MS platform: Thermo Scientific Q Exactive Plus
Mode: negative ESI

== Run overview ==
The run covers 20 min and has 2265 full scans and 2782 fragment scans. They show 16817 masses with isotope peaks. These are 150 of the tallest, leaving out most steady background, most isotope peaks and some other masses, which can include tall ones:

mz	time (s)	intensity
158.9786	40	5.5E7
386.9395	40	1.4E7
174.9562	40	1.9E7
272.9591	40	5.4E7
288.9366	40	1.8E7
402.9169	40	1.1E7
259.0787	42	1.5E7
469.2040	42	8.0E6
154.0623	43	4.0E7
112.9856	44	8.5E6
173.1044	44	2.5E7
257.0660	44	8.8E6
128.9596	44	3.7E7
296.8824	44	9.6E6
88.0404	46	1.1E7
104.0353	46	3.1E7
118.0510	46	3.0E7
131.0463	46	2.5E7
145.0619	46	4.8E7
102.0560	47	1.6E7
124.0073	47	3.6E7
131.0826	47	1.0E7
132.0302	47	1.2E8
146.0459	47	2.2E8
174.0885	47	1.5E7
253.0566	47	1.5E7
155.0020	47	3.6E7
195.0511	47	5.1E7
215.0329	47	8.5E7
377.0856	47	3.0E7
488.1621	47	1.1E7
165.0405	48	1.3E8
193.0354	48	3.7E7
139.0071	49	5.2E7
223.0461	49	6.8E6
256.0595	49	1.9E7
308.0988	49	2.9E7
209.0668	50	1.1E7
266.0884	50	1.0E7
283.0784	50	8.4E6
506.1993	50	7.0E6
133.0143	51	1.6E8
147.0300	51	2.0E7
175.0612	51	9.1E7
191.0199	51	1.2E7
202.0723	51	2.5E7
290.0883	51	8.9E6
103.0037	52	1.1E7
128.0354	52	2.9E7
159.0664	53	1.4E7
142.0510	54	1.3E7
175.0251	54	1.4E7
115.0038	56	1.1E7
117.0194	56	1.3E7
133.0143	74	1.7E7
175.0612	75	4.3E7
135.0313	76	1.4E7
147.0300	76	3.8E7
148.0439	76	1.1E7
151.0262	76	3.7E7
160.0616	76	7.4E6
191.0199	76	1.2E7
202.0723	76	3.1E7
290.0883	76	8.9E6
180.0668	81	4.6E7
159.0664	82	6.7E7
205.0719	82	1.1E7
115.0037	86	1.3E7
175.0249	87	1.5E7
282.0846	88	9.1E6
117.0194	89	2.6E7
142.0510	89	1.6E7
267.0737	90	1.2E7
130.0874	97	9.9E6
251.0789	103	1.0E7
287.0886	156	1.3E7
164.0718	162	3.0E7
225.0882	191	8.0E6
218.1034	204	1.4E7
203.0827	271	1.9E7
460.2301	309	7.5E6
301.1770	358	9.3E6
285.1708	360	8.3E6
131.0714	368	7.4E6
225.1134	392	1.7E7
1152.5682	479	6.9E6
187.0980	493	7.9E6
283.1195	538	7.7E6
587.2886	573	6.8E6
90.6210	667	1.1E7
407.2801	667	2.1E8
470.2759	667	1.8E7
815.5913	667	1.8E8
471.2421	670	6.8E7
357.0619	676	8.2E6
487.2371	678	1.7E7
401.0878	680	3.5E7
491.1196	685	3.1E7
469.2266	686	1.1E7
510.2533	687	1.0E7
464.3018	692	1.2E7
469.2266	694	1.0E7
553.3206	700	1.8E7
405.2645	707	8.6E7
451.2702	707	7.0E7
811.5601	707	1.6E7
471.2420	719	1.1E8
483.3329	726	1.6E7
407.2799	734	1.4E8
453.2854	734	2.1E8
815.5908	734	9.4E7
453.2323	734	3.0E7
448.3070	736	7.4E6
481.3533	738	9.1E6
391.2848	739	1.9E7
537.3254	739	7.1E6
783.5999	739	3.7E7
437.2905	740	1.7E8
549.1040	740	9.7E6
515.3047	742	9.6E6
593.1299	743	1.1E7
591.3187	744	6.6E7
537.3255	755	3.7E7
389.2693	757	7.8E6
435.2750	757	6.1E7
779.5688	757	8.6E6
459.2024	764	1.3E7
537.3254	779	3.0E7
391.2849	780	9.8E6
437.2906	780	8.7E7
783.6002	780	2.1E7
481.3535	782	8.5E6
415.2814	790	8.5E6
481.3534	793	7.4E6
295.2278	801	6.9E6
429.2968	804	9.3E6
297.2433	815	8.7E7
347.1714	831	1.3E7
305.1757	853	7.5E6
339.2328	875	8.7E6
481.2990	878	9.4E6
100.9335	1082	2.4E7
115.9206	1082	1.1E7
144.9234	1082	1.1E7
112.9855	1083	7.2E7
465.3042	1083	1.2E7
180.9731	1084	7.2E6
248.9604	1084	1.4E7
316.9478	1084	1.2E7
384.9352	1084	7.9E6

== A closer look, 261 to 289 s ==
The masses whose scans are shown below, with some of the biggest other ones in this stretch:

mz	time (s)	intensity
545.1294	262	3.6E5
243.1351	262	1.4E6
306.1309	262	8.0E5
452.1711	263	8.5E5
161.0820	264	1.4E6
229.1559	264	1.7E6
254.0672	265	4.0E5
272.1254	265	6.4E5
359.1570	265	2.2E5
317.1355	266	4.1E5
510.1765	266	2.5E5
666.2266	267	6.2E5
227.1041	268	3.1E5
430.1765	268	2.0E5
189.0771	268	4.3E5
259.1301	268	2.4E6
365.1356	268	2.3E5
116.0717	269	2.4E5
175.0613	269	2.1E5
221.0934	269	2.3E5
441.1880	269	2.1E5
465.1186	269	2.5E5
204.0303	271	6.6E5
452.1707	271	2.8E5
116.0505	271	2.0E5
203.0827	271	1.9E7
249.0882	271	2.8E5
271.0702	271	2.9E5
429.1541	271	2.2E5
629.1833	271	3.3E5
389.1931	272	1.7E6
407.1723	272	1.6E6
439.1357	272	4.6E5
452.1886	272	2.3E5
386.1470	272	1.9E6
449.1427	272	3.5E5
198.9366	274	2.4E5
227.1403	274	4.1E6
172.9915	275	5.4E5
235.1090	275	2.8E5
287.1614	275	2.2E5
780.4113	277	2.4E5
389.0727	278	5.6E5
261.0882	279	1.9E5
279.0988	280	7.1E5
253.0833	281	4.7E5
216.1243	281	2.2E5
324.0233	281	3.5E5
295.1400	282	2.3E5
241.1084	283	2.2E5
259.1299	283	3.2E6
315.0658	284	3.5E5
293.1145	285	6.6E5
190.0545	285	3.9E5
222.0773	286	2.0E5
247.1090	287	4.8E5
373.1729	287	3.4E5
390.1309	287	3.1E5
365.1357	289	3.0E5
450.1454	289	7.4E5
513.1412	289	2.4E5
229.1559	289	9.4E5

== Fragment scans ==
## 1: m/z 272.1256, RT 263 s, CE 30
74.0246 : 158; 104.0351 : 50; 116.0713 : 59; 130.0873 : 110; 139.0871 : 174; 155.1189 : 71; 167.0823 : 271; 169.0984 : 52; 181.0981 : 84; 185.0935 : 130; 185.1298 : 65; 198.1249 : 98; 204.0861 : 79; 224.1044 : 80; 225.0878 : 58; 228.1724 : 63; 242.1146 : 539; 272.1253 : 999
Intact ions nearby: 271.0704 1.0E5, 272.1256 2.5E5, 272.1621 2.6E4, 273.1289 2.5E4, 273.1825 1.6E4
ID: Likely formula C11H19N3O5 ([M-H]-, ion C11H18N3O5-). Likely class: Carboxylic acids and derivatives.
Annotated peaks: 272.1253 = precursor; 242.1146 = C10H16N3O4-; 225.0878 = C10H13N2O4-; 224.1044 = C10H14N3O3-; 198.1249 = C9H16N3O2-; 185.1298 = C9H17N2O2-; 185.0935 = C8H13N2O3-; 181.0981 = C9H13N2O2-; 169.0984 = C8H13N2O2-; 167.0823 = C8H11N2O2-; 155.1189 = C8H15N2O-; 139.0871 = C7H11N2O-; 130.0873 = C6H12NO2-; 116.0713 = C5H10NO2-; 104.0351 = C3H6NO3-; 74.0246 = C2H4NO2-
Possible structures for C11H19N3O5 [M-H]- (probability): Ala-Pro-Ser, CC(N)C(=O)N1CCCC1C(=O)NC(CO)C(=O)O: 8%; Pro-Ala-Ser, CC(NC(=O)C1CCCN1)C(=O)NC(CO)C(=O)O: 7%; O=C(NCC(=O)N1CCCCC1)NC(CO)C(=O)O: 4%; other: 81%

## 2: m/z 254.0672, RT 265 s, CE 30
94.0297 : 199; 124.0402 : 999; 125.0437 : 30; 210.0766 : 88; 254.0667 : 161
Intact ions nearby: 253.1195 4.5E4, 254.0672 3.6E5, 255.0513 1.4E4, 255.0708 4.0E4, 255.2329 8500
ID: Likely formula C11H13NO6 ([M-H]-, ion C11H12NO6-).
Annotated peaks: 254.0667 = precursor; 210.0766 = C10H12NO4-; 124.0402 = C6H6NO2-; 94.0297 = C5H4NO-
Possible structures for C11H13NO6 [M-H]- (probability): O=Cc1ccc(CO)n1C(CCC(=O)O)C(=O)O (in silico): 19%; 2-(3-hydroxy-2-methyl-4-oxo-1-pyridinyl)pentanedioic acid, Cc1c(O)c(=O)ccn1C(CCC(=O)O)C(=O)O: 3%; other: 78%

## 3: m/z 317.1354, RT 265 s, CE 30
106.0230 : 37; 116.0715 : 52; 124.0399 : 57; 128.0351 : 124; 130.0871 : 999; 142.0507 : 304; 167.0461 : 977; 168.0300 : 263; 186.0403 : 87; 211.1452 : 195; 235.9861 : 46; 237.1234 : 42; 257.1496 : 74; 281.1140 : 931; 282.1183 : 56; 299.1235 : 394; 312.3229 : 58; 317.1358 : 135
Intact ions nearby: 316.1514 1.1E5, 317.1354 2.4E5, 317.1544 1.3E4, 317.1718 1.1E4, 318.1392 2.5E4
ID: Likely formula C13H22N2O7 ([M-H]-, ion C13H21N2O7-). Likely class: Carboxylic acids and derivatives.
Annotated peaks: 317.1358 = precursor; 281.1140 = C13H17N2O5-; 237.1234 = C12H17N2O3-; 211.1452 = C11H19N2O2-; 186.0403 = C7H8NO5-; 168.0300 = C7H6NO4-; 167.0461 = C7H7N2O3-; 142.0507 = C6H8NO3-; 130.0871 = C6H12NO2-; 128.0351 = C5H6NO3-; 124.0399 = C6H6NO2-; 116.0715 = C5H10NO2-
Possible structures for C13H22N2O7 [M-H]- (probability): CC(C)CC(NC(=O)CNC(CCC(=O)O)C(=O)O)C(=O)O (in silico): 15%; CCC(C)C(NC(=O)CNC(CCC(=O)O)C(=O)O)C(=O)O (in silico): 9%; other: 76%

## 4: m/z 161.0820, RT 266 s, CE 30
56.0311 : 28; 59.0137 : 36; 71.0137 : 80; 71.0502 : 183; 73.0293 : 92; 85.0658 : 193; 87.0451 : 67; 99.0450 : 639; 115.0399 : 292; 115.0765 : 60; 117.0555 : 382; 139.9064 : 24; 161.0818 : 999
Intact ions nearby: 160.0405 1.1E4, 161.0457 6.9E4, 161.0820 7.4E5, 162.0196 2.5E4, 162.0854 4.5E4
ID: Composition C7H13O4-; not identified further.
Annotated peaks: 161.0818 = precursor; 117.0555 = C5H9O3-; 115.0765 = C6H11O2-; 115.0399 = C5H7O3-; 99.0450 = C5H7O2-; 87.0451 = C4H7O2-; 85.0658 = C5H9O-; 73.0293 = C3H5O2-; 71.0502 = C4H7O-; 71.0137 = C3H3O2-; 59.0137 = C2H3O2-

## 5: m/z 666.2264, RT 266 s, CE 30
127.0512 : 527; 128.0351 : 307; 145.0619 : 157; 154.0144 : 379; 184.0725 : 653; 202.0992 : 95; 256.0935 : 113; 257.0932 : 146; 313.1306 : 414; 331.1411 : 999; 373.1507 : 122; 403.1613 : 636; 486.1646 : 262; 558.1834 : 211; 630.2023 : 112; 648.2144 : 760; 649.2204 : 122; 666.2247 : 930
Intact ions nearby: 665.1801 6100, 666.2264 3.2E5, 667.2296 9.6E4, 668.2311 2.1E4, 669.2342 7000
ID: Tentative composition C28H36N5O14-.
Annotated peaks: 666.2247 = precursor; 648.2144 = C28H34N5O13-; 331.1411 = C16H19N4O4-; 313.1306 = C16H17N4O3-; 257.0932 = C14H13N2O3-; 256.0935 = C10H14N3O5-; 202.0992 = C11H12N3O-; 184.0725 = C7H10N3O3-; 154.0144 = C6H4NO4-; 145.0619 = C5H9N2O3-; 128.0351 = C5H6NO3-; 127.0512 = C5H7N2O2-

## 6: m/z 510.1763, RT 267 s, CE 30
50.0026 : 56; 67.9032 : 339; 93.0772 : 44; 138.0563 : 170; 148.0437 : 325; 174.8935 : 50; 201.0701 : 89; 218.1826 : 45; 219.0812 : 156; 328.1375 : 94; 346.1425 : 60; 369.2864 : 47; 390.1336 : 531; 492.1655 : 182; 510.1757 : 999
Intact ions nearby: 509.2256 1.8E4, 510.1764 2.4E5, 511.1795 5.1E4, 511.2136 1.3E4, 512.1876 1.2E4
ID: Mass differences fit H2O to 492.1655. No formula scored well. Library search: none.

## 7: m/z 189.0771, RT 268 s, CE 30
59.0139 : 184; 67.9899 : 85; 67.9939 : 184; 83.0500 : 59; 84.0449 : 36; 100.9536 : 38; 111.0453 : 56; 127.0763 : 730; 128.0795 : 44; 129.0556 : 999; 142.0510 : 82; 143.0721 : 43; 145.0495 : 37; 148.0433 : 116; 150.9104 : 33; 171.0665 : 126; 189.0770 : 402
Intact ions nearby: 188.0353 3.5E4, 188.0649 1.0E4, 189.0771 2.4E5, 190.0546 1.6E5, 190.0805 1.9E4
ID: Composition C8H13O5-; not identified further.
Annotated peaks: 189.0770 = precursor; 171.0665 = C8H11O4-; 143.0721 = C7H11O3-; 129.0556 = C6H9O3-; 127.0763 = C7H11O2-; 111.0453 = C6H7O2-; 83.0500 = C5H7O-; 59.0139 = C2H3O2-

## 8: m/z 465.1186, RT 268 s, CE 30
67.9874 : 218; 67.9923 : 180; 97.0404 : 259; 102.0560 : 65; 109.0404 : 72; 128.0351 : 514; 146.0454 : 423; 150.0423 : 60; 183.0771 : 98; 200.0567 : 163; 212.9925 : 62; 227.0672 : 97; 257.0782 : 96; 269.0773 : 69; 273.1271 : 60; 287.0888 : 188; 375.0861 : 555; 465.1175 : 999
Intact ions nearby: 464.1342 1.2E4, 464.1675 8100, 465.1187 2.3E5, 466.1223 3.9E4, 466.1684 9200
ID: No formula scored well. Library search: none.

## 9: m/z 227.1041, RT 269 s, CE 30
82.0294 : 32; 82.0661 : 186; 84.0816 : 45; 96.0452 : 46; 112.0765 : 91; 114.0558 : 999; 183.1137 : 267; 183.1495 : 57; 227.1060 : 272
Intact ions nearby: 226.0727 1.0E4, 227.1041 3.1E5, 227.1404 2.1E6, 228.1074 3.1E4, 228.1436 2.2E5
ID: Composition C10H15N2O4-; not identified further. Likely class: Carboxylic acids and derivatives. May be an in-source fragment.
Annotated peaks: 227.1060 = precursor; 183.1137 = C9H15N2O2-; 114.0558 = C5H8NO2-; 112.0765 = C6H10NO-; 96.0452 = C5H6NO-; 84.0816 = C5H10N-; 82.0661 = C5H8N-

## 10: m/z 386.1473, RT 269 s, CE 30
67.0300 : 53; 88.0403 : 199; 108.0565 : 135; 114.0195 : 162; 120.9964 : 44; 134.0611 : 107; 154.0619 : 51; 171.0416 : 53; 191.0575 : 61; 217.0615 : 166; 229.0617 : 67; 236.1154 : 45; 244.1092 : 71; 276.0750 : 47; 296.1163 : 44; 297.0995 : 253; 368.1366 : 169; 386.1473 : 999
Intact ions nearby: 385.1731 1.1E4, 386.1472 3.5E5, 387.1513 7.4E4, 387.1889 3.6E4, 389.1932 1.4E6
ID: Tentative composition C18H20N5O5-.
Annotated peaks: 386.1473 = precursor; 368.1366 = C18H18N5O4-; 297.0995 = C15H13N4O3-; 296.1163 = C17H16N2O3-•; 276.0750 = C13H12N2O5-•; 244.1092 = C13H14N3O2-; 236.1154 = C10H14N5O2-; 229.0617 = C12H9N2O3-; 217.0615 = C11H9N2O3-; 191.0575 = C8H7N4O2-; 171.0416 = C6H7N2O4-; 154.0619 = C6H8N3O2-; 134.0611 = C8H8NO-; 114.0195 = C4H4NO3-; 108.0565 = C5H6N3-; 88.0403 = C3H6NO2-; 67.0300 = C3H3N2-

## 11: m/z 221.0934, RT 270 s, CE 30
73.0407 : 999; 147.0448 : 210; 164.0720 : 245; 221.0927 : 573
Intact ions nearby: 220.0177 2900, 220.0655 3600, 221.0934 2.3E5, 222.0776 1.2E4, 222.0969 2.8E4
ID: Composition C11H13N2O3-; not identified further. Likely class: Carboxylic acids and derivatives.
Annotated peaks: 221.0927 = precursor; 164.0720 = C9H10NO2-; 147.0448 = C9H7O2-; 73.0407 = C2H5N2O-

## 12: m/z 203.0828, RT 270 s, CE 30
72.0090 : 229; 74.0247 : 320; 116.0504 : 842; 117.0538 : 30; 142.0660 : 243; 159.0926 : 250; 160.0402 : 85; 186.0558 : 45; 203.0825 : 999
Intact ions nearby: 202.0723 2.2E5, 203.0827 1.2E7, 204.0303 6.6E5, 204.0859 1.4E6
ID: Level 2: Tryptophan | C11H12N2O2 | [M-H]- | NC(Cc1c[nH]c2ccccc12)C(=O)O. Class: Indoles and derivatives.
Annotated peaks: 203.0825 = precursor; 186.0558 = C11H8NO2-; 159.0926 = C10H11N2-; 142.0660 = C10H8N-; 116.0504 = C8H6N- (*c1c[nH]c2ccccc12); 74.0247 = C2H4NO2- glycinate; 72.0090 = C2H2NO2-

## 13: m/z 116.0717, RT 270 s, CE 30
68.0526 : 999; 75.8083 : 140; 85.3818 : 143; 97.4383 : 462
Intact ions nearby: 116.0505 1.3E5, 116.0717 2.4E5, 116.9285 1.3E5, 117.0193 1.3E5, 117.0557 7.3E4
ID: Composition C5H10NO2-; not identified further. May be an in-source fragment. Some main peaks are unassigned, so the spectrum may be mixed.

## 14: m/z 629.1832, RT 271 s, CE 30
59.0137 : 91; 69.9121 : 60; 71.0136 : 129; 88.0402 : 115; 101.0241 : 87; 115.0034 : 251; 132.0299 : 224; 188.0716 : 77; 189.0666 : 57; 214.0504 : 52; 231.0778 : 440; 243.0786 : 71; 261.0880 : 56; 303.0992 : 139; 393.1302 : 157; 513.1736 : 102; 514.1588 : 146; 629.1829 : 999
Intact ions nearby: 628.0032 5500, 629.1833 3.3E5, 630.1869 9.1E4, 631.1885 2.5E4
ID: Ranked ion formulas (unconfirmed): C26H33N2O16- 0.26. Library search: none.

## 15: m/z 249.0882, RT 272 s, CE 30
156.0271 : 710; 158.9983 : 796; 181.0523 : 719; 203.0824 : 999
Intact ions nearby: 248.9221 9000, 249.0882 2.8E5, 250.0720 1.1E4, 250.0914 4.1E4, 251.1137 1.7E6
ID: Appears at about the same time as scan 12, and together they fit one molecule, C11H12N2O2, as [M-H]- there and [M+HCOO]- here. The ion is then C12H13N2O4-.

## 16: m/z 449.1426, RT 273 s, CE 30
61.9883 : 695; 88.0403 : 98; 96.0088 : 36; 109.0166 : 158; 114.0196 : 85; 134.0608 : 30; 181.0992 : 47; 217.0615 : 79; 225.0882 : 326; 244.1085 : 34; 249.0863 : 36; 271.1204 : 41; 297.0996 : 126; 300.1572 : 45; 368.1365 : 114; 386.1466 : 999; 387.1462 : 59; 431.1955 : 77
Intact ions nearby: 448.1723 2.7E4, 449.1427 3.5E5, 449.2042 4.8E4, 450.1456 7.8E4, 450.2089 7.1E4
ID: No formula scored well. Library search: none.

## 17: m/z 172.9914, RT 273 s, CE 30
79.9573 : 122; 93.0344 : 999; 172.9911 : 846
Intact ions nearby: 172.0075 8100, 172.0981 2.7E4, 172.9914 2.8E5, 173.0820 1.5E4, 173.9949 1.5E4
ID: Tentatively Phenylsulfate, O=S(=O)(O)Oc1ccccc1 or a related isomer (C6H6O4S, [M-H]-). Likely class: Organic sulfuric acids and derivatives.
Annotated peaks: 172.9911 = precursor; 93.0344 = C6H5O-
Possible structures for C6H6O4S [M-H]- (probability): Phenylsulfate, O=S(=O)(O)Oc1ccccc1: 48%; O-phenolsulfonic acid, O=S(=O)(O)c1ccccc1O: 9%; Phenolsulfonic acid, O=S(=O)(O)c1ccc(O)cc1: 5%; other: 38%

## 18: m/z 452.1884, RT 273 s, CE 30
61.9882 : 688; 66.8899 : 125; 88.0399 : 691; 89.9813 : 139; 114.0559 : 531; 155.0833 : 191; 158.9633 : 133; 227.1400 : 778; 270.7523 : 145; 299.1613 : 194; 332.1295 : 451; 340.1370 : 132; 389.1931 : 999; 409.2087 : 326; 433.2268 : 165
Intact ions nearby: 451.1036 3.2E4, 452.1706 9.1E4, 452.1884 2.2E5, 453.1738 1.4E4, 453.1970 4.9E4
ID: No formula scored well. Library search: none.

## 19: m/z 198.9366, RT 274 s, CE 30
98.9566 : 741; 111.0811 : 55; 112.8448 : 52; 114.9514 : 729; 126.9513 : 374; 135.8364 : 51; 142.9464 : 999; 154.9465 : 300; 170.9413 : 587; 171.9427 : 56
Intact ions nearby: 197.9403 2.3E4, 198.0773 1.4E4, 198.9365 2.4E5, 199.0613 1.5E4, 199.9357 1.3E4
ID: Likely inorganic or metal-containing ion.

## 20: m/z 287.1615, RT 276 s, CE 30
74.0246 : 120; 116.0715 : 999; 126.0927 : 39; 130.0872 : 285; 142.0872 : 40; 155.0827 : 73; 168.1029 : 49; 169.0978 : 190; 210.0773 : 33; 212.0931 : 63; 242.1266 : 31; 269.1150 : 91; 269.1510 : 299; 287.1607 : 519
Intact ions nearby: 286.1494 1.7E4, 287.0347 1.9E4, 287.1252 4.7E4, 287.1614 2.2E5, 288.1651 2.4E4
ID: Likely formula C13H24N2O5 ([M-H]-, ion C13H23N2O5-). Likely class: Carboxylic acids and derivatives.
Annotated peaks: 287.1607 = precursor; 269.1510 = C13H21N2O4-; 212.0931 = C10H14NO4-; 169.0978 = C8H13N2O2-; 168.1029 = C9H14NO2-; 155.0827 = C7H11N2O2-; 142.0872 = C7H12NO2-; 130.0872 = C6H12NO2-; 116.0715 = C5H10NO2-; 74.0246 = C2H4NO2-
Possible structures for C13H24N2O5 [M-H]- (probability): CC(C)CC(NCC(=O)NC(C(=O)O)C(C)C)C(=O)O: 25%; CCC(C)C(NCC(=O)NC(C(=O)O)C(C)C)C(=O)O (in silico): 5%; other: 70%

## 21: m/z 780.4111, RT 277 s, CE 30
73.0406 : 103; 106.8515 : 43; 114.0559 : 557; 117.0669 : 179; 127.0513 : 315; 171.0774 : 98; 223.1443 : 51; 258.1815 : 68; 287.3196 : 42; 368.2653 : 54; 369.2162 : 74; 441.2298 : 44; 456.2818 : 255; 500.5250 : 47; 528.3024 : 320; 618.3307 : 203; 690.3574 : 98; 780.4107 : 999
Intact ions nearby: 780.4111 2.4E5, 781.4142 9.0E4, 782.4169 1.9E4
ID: No formula scored well. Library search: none.

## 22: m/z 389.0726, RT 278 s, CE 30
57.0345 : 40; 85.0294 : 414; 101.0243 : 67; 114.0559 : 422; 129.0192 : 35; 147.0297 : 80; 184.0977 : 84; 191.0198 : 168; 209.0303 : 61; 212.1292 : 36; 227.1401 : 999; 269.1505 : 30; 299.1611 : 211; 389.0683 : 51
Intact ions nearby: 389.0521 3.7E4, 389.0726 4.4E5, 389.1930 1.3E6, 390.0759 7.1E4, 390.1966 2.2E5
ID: Tentative composition C15H17O12-. Some main peaks are unassigned, so the spectrum may be mixed. The spectrum may be mixed.

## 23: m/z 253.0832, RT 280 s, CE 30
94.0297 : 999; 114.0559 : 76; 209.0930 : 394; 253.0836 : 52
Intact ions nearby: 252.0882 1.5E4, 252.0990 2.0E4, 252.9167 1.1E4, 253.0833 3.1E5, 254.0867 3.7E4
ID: Likely formula C11H14N2O5 ([M-H]-, ion C11H13N2O5-). Likely class: Carboxylic acids and derivatives.
Annotated peaks: 253.0836 = precursor; 209.0930 = C10H13N2O3-; 114.0559 = C5H8NO2-; 94.0297 = C5H4NO-

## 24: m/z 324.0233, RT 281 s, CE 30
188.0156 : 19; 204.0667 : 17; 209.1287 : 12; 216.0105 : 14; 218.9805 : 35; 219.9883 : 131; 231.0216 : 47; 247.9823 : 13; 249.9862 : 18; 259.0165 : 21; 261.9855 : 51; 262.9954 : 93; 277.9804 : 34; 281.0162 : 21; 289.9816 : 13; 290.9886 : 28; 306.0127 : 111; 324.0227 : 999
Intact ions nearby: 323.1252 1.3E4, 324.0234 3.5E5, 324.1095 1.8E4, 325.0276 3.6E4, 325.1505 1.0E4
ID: Tentative composition C11H10N5O3S2-.
Annotated peaks: 324.0227 = precursor; 306.0127 = C11H8N5O2S2-; 281.0162 = C10H9N4O2S2-; 231.0216 = C9H5N5OS-•

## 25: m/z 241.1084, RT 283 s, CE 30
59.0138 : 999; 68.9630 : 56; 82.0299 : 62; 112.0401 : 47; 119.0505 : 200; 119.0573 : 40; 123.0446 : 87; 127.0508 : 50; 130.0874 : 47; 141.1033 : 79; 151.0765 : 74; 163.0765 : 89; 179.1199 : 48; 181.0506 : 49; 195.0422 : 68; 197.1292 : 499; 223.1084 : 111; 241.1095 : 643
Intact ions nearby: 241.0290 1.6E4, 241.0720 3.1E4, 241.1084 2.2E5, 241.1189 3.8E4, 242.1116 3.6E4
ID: Tentative composition C12H17O5-.
Annotated peaks: 241.1095 = precursor; 181.0506 = C9H9O4-; 163.0765 = C10H11O2-; 151.0765 = C9H11O2-; 123.0446 = C7H7O2-; 119.0505 = C8H7O-; 59.0138 = C2H3O2-

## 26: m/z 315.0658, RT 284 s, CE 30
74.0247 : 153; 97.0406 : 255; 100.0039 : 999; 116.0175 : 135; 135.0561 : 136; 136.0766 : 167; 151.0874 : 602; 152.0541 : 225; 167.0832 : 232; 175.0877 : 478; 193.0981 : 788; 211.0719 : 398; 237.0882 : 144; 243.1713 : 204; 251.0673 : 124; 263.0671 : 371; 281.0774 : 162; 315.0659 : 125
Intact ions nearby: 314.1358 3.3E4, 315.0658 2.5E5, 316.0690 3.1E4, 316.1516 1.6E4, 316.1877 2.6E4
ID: Ion C12H15N2O6S-; neutral C12H16N2O6S, RDBE 6; structure open.
Annotated peaks: 315.0659 = precursor; 281.0774 = C12H13N2O6-; 263.0671 = C12H11N2O5-; 251.0673 = C11H11N2O5-; 237.0882 = C11H13N2O4-; 211.0719 = C9H11N2O4-; 193.0981 = C10H13N2O2-; 175.0877 = C10H11N2O-; 167.0832 = C8H11N2O2-; 152.0541 = C8H10NS-; 151.0874 = C8H11N2O-; 136.0766 = C8H10NO-; 135.0561 = C7H7N2O-; 116.0175 = C4H6NOS-; 100.0039 = C3H2NO3-; 97.0406 = C4H5N2O-; 74.0247 = C2H4NO2-

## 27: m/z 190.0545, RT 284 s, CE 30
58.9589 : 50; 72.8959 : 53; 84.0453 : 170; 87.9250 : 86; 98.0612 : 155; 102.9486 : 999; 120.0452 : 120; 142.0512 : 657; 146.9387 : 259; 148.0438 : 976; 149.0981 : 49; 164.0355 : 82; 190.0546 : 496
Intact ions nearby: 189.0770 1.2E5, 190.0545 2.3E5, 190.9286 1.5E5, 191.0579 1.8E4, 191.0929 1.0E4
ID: Composition C7H12NO3S-; not identified further. Likely class: Carboxylic acids and derivatives.
Annotated peaks: 190.0546 = precursor; 148.0438 = C5H10NO2S-; 142.0512 = C6H8NO3-; 120.0452 = C7H6NO-; 98.0612 = C5H8NO-; 84.0453 = C4H6NO-

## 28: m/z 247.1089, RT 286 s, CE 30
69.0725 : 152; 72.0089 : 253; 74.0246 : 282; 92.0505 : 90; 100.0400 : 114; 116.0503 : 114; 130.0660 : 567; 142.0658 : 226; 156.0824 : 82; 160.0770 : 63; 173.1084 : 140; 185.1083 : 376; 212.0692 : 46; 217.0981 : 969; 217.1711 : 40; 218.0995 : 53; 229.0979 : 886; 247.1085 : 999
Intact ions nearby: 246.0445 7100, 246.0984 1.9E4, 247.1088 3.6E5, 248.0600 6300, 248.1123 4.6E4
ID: Likely formula C13H16N2O3 ([M-H]-, ion C13H15N2O3-).
Annotated peaks: 247.1085 = precursor; 229.0979 = C13H13N2O2-; 217.0981 = C12H13N2O2-; 185.1083 = C12H13N2-; 173.1084 = C11H13N2-; 160.0770 = C10H10NO-; 156.0824 = C11H10N-; 142.0658 = C10H8N-; 130.0660 = C9H8N-; 116.0503 = C8H6N-; 100.0400 = C4H6NO2-; 92.0505 = C6H6N-; 74.0246 = C2H4NO2-; 72.0089 = C2H2NO2-
Possible structures for C13H16N2O3 [M-H]- (probability): 2-amino-3-[2-(2-hydroxyethyl)-1H-indol-3-yl]propanoic acid, NC(Cc1c(CCO)[nH]c2ccccc12)C(=O)O: 34%; NC(CC12OCCC1Nc1ccccc12)C(=O)O: 9%; NC(CC12CCOC1Nc1ccccc12)C(=O)O: 6%; NC(CC12COCC1Nc1ccccc12)C(=O)O: 4%; other: 47%

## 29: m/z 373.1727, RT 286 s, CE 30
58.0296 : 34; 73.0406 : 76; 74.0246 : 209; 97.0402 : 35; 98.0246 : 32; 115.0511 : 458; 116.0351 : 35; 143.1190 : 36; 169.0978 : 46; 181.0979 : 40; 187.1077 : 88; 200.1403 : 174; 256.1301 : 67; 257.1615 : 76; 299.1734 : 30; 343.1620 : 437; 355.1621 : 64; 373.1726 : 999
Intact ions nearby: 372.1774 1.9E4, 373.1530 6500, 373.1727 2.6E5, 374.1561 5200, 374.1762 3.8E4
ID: Likely formula C15H26N4O7 ([M-H]-, ion C15H25N4O7-). Likely class: Polypeptides.
Annotated peaks: 373.1726 = precursor; 355.1621 = C15H23N4O6-; 343.1620 = C14H23N4O6-; 257.1615 = C11H21N4O3-; 256.1301 = C11H18N3O4-; 200.1403 = C9H18N3O2-; 181.0979 = C9H13N2O2-; 169.0978 = C8H13N2O2-; 143.1190 = C7H15N2O-; 116.0351 = C4H6NO3-; 115.0511 = C4H7N2O2-; 98.0246 = C4H4NO2-; 97.0402 = C4H5N2O-; 74.0246 = C2H4NO2-; 73.0406 = C2H5N2O-; 58.0296 = C2H4NO-

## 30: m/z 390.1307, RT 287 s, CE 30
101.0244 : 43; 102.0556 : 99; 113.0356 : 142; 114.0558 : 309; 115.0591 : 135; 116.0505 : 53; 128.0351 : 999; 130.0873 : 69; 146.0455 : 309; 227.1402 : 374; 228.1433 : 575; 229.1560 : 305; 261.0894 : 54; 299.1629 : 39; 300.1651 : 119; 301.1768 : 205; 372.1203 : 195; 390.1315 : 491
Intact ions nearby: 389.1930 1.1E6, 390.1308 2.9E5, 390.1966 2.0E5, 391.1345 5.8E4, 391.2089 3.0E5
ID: Tentative composition C18H20N3O7-. Likely class: Carboxylic acids and derivatives.
Annotated peaks: 390.1315 = precursor; 372.1203 = C18H18N3O6-; 146.0455 = C5H8NO4-; 130.0873 = C6H12NO2-; 128.0351 = C5H6NO3-; 116.0505 = C8H6N-; 114.0558 = C5H8NO2-; 113.0356 = C4H5N2O2-; 102.0556 = C4H8NO2-; 101.0244 = C4H5O3-

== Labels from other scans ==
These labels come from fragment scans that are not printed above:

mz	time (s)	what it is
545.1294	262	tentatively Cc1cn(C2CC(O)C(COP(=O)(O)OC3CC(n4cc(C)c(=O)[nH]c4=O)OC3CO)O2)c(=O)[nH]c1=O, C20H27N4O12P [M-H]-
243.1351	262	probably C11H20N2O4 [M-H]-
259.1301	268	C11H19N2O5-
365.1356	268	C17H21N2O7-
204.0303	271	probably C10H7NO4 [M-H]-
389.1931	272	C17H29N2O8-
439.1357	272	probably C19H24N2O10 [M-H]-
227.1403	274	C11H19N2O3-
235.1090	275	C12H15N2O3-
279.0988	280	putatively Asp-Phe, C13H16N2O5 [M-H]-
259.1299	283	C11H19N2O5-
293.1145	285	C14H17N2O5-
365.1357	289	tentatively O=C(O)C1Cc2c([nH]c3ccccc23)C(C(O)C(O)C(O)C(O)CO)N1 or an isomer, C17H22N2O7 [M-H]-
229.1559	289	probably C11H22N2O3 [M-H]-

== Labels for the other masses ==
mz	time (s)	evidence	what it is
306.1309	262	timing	probably [M+NO3]- of the molecule that gives 243.1351 (C11H20N2O4)
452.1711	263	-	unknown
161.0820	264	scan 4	C7H13O4-
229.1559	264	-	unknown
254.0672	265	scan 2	probably C11H13NO6 [M-H]-
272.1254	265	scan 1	probably C11H19N3O5 [M-H]-
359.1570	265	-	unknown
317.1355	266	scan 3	probably C13H22N2O7 [M-H]-
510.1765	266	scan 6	unknown
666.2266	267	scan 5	tentatively C28H36N5O14-
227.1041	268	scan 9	C10H15N2O4-
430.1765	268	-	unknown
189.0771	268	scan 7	C8H13O5-
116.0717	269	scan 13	probably C5H10NO2- (the spectrum may be mixed)
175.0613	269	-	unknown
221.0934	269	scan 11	C11H13N2O3-
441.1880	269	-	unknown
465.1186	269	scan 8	unknown
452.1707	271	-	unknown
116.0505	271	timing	probably an in-source fragment of the molecule that gives 203.0827 (putatively Tryptophan)
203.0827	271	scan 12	putatively Tryptophan, C11H12N2O2 [M-H]-
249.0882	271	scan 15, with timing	probably [M+HCOO]- of the molecule that gives 203.0827 (putatively Tryptophan)
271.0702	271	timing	probably [M-H+HCOONa]- of the molecule that gives 203.0827 (putatively Tryptophan)
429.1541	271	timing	probably [2M+Na-2H]- of the molecule that gives 203.0827 (putatively Tryptophan)
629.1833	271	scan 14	unknown
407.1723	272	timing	probably [2M-H]- of the molecule that gives 203.0827 (putatively Tryptophan)
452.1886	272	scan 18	unknown
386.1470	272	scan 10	tentatively C18H20N5O5-
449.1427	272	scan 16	unknown
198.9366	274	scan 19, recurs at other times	probably an inorganic or metal-containing ion (perhaps background, or a peak's tail)
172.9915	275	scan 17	tentatively Phenylsulfate or an isomer, C6H6O4S [M-H]-
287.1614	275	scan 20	probably C13H24N2O5 [M-H]-
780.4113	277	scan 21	unknown
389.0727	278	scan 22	tentatively C15H17O12- (the spectrum may be mixed)
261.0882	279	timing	probably [M-H-H2O]- of the molecule that gives 279.0988 (putatively Asp-Phe)
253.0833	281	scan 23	probably C11H14N2O5 [M-H]-
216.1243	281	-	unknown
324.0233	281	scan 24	tentatively C11H10N5O3S2-
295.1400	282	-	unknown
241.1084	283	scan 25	tentatively C12H17O5-
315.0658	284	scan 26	C12H15N2O6S-
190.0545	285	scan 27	C7H12NO3S-
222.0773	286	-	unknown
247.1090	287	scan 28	probably C13H16N2O3 [M-H]-
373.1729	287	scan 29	probably C15H26N4O7 [M-H]-
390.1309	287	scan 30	tentatively C18H20N3O7-
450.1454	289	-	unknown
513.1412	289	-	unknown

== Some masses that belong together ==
- At 262 s, 2 masses probably come from one molecule, C11H20N2O4: 243.1351 [M-H]- and 306.1309 [M+NO3]-.
- At 271 s, 6 masses probably come from one molecule, putatively Tryptophan (C11H12N2O2): 203.0827 [M-H]-, 249.0882 [M+HCOO]-, 271.0702 [M-H+HCOONa]-, 407.1723 [2M-H]-, 429.1541 [2M+Na-2H]- and 116.0505 fragment.
- At 280 s, 2 masses probably come from one molecule, putatively Asp-Phe (C13H16N2O5): 279.0988 [M-H]- and 261.0882 [M-H-H2O]-.